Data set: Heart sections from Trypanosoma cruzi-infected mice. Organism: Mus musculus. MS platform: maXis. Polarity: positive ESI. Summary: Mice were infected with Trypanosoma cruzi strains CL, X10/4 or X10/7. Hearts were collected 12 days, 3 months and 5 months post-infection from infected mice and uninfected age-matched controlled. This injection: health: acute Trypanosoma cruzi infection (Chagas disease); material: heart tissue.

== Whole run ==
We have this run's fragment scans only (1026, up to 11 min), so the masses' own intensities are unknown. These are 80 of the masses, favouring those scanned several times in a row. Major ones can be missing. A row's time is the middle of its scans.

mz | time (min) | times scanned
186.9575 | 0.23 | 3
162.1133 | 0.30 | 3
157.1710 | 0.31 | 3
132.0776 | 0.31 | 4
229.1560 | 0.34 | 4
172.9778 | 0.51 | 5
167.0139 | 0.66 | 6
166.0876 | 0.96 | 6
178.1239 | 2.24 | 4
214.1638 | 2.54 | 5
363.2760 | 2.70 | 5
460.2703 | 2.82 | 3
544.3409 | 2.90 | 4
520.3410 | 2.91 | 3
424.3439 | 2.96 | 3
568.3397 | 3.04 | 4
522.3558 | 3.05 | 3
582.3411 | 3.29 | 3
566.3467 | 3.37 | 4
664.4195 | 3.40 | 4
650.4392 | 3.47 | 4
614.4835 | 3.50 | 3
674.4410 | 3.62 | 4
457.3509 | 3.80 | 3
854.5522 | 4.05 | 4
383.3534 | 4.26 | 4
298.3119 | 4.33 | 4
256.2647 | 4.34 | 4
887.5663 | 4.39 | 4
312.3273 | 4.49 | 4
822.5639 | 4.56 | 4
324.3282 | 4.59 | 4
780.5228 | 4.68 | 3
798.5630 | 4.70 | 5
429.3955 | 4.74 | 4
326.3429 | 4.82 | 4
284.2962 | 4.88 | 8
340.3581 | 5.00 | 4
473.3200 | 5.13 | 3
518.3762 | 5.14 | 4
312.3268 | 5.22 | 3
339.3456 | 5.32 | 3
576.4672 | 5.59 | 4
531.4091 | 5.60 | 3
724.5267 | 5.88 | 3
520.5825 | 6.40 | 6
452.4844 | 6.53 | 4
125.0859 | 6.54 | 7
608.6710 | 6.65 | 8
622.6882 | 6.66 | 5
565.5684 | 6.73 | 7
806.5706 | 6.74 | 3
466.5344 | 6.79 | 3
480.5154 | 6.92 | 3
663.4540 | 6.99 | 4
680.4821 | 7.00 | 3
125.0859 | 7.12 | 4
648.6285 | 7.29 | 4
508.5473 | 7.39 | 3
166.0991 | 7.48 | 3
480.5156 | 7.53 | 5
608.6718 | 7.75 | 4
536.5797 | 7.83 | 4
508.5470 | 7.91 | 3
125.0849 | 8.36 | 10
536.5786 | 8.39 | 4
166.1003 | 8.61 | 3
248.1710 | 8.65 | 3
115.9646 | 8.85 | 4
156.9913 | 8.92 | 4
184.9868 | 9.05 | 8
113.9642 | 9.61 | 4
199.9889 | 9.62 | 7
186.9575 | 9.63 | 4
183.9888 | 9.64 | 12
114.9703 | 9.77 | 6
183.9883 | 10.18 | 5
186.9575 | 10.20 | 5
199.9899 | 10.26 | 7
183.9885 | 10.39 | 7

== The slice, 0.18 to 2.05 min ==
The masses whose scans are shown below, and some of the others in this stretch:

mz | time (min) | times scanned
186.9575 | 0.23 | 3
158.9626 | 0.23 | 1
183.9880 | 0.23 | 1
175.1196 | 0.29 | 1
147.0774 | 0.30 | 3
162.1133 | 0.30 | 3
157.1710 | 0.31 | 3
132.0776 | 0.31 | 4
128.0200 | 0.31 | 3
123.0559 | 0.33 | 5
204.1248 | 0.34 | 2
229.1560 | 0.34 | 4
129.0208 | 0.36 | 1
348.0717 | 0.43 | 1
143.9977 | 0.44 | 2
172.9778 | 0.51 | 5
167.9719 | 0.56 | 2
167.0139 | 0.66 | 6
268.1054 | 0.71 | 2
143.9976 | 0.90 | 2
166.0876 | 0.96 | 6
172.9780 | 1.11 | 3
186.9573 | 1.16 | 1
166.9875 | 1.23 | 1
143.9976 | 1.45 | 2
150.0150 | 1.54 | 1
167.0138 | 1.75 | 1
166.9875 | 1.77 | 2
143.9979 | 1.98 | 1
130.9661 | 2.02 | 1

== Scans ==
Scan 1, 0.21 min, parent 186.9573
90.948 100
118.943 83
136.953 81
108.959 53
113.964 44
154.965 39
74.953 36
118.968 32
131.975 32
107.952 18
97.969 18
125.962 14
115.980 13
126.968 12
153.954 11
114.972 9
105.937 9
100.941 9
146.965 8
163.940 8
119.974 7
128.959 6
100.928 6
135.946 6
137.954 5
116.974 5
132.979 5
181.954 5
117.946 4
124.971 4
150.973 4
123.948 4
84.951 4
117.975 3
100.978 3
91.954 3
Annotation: Likely inorganic or metal-containing ion. (p = 0.80)

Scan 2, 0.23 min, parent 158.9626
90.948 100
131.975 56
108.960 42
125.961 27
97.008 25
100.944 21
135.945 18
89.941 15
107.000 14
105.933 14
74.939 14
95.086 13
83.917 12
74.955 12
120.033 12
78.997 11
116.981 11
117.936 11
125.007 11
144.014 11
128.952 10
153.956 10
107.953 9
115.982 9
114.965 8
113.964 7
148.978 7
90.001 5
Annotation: Likely salt cluster ion. (p = 0.80)

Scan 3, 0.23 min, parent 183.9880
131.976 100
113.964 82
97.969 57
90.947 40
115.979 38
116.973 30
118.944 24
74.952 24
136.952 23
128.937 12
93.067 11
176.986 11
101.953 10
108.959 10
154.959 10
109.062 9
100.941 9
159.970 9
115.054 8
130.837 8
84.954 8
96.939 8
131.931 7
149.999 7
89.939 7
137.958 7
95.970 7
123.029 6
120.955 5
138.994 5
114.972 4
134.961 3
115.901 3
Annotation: Likely inorganic or metal-containing ion. (p = 0.80)

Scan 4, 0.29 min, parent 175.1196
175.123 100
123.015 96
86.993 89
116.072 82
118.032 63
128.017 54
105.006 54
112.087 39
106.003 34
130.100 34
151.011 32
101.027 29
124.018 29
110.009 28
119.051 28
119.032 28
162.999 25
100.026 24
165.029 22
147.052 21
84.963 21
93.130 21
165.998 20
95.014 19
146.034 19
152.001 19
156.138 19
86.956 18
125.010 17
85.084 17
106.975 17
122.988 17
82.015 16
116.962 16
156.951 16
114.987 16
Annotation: By mass alone: 116.072 C5H10NO2+. Formula: undetermined. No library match.

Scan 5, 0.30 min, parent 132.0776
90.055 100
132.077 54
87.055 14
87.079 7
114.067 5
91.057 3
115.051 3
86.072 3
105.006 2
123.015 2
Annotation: [M+H]+ of C4H9N3O2, probably Creatine, CN(CC(=O)O)C(=N)N. (p = 0.86). Class: Carboxylic acids and derivatives.
Peaks:
m/z 87.055 C3H7N2O+ (loss of CH3NO)
m/z 90.055 C3H8NO2+ (loss of CH2N2)
m/z 114.067 C4H8N3O+ (loss of H2O)
m/z 132.077 precursor
Ranked candidates for C4H9N3O2 [M+H]+:
0.86 Creatine, CN(CC(=O)O)C(=N)N
0.14 something else

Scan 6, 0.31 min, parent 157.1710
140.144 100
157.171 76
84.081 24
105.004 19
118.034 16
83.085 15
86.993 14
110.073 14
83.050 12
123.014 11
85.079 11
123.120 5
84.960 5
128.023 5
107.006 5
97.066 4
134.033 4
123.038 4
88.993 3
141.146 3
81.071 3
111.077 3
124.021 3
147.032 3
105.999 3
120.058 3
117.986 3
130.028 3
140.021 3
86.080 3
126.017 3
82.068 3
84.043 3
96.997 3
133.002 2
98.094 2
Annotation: Tentative composition C9H21N2+. A better scan would help confirm this. (p = 0.74).
Peaks:
m/z 83.085 C6H11+ (loss of C3H10N2)
m/z 84.081 C5H10N+ (loss of C4H11N)
m/z 140.144 C9H18N+ (loss of NH3)
m/z 157.171 precursor

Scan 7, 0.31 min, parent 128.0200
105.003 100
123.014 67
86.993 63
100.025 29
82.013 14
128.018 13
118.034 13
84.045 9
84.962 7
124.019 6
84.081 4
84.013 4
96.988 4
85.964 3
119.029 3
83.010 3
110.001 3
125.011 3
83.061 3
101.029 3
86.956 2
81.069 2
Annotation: Likely magnesium adduct ion: MgC3H6NO3+. A better scan would help confirm this. (p = 0.71)

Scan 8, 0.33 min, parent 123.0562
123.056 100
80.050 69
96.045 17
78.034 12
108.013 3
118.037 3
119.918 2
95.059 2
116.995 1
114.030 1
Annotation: [M+H]+ of C6H6N2O, probably Nicotinamide, NC(=O)c1cccnc1. (p = 0.89).
Peaks:
m/z 78.034 C5H4N+ (loss of CH3NO)
m/z 80.050 C5H6N+ (loss of HNCO)
m/z 96.045 C5H6NO+ (loss of HCN)
m/z 123.056 precursor
Ranked candidates for C6H6N2O [M+H]+:
0.89 Nicotinamide, NC(=O)c1cccnc1
0.11 something else

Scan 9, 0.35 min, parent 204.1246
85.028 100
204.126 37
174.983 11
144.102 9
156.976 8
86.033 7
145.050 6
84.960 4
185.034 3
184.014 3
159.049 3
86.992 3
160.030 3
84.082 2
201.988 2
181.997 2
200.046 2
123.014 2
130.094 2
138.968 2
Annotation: The ion is C9H18NO4+. A better scan would help confirm this. (p = 0.98).
Peaks:
m/z 85.028 C4H5O2+
m/z 144.102 C7H14NO2+ (loss of C2H4O2)
m/z 145.050 C6H9O4+ (loss of C3H9N)
m/z 204.126 precursor

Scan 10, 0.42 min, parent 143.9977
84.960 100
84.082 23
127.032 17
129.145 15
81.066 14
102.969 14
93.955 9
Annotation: Likely inorganic or metal-containing ion. A better scan would help confirm this. (p = 0.78)

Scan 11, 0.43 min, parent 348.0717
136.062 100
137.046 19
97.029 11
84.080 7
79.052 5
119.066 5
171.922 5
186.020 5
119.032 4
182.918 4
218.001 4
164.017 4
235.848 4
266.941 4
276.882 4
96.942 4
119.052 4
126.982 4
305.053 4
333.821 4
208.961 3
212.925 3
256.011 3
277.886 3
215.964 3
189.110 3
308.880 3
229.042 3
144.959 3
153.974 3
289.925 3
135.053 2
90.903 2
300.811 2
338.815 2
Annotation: [M+H]+ of C10H14N5O7P; probably adenosine 5'-monophosphate, Nc1ncnc2c1ncn2C1OC(COP(=O)(O)O)C(O)C1O or a near isomer. (p = 0.86).
Peaks:
m/z 84.080 C5H10N+
m/z 97.029 C5H5O2+
Ranked candidates for C10H14N5O7P [M+H]+:
0.26 adenosine 5'-monophosphate, Nc1ncnc2c1ncn2C1OC(COP(=O)(O)O)C(O)C1O
0.11 Alpha-adenosine monophosphate, Nc1ncnc2ncn(C3OC(COP(=O)(O)O)C(O)C3O)c12
0.10 2'-Adenylic acid, Nc1ncnc2c1ncn2C1OC(CO)C(O)C1OP(=O)(O)O
0.06 N=c1ncn(C2OC(COP(=O)(O)O)C(O)C2O)c2nc[nH]c12
0.47 something else

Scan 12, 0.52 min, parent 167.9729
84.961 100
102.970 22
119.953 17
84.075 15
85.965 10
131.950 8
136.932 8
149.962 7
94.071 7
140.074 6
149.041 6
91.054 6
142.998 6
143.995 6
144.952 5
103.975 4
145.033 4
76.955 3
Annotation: Likely calcium adduct ion: CaC5H4O4+. A better scan would help confirm this. (p = 0.83)

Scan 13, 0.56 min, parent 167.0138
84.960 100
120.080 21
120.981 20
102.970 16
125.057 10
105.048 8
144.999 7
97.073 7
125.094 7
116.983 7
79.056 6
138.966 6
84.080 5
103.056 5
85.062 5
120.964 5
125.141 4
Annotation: Likely inorganic or metal-containing ion. (p = 0.80)

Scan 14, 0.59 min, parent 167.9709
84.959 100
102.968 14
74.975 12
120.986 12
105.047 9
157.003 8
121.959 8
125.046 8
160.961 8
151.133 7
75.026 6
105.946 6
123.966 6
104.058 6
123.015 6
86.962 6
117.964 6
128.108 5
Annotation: Likely calcium adduct ion: CaC5H4O4+. A better scan would help confirm this. (p = 0.83)

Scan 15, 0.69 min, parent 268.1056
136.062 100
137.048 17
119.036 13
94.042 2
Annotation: [M+H]+ of C10H13N5O4, probably Adenosine, Nc1ncnc2c1ncn2C1OC(CO)C(O)C1O. (p = 0.84).
Peaks:
m/z 136.062 C5H6N5+ protonated adenine
Ranked candidates for C10H13N5O4 [M+H]+:
0.84 Adenosine, Nc1ncnc2c1ncn2C1OC(CO)C(O)C1O
0.16 something else

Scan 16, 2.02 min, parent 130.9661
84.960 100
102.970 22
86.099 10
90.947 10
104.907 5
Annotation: Likely inorganic or metal-containing ion. (p = 0.80)

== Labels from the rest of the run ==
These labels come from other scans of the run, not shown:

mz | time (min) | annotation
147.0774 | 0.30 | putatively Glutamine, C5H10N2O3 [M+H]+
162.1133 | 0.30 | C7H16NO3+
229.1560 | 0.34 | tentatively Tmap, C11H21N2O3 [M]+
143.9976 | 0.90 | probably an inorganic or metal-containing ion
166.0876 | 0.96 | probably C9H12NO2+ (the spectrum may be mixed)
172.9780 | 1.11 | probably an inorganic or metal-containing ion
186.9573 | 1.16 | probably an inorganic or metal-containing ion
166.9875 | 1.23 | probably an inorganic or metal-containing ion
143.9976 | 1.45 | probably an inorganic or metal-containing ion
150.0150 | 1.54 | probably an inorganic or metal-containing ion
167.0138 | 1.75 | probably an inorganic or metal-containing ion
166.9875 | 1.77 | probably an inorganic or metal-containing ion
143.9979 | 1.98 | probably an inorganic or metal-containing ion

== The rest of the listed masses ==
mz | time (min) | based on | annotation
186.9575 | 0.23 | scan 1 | probably an inorganic or metal-containing ion
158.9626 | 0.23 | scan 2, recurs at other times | probably a salt cluster ion (perhaps background, or a peak's tail)
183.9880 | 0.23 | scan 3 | probably an inorganic or metal-containing ion
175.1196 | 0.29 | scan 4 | not assigned
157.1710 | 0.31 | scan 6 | tentatively C9H21N2+
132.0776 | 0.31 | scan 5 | likely Creatine, C4H9N3O2 [M+H]+
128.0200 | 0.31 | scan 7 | probably a magnesium adduct ion
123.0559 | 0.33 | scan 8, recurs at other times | likely Nicotinamide, C6H6N2O [M+H]+ (perhaps background, or a peak's tail)
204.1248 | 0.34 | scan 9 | probably C9H18NO4+
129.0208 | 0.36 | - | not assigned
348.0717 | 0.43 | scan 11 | likely adenosine 5'-monophosphate or an isomer, C10H14N5O7P [M+H]+
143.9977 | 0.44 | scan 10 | probably an inorganic or metal-containing ion
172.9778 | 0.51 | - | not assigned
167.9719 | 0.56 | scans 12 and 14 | probably a calcium adduct ion
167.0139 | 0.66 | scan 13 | probably an inorganic or metal-containing ion
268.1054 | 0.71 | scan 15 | likely Adenosine, C10H13N5O4 [M+H]+
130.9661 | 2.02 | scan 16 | probably an inorganic or metal-containing ion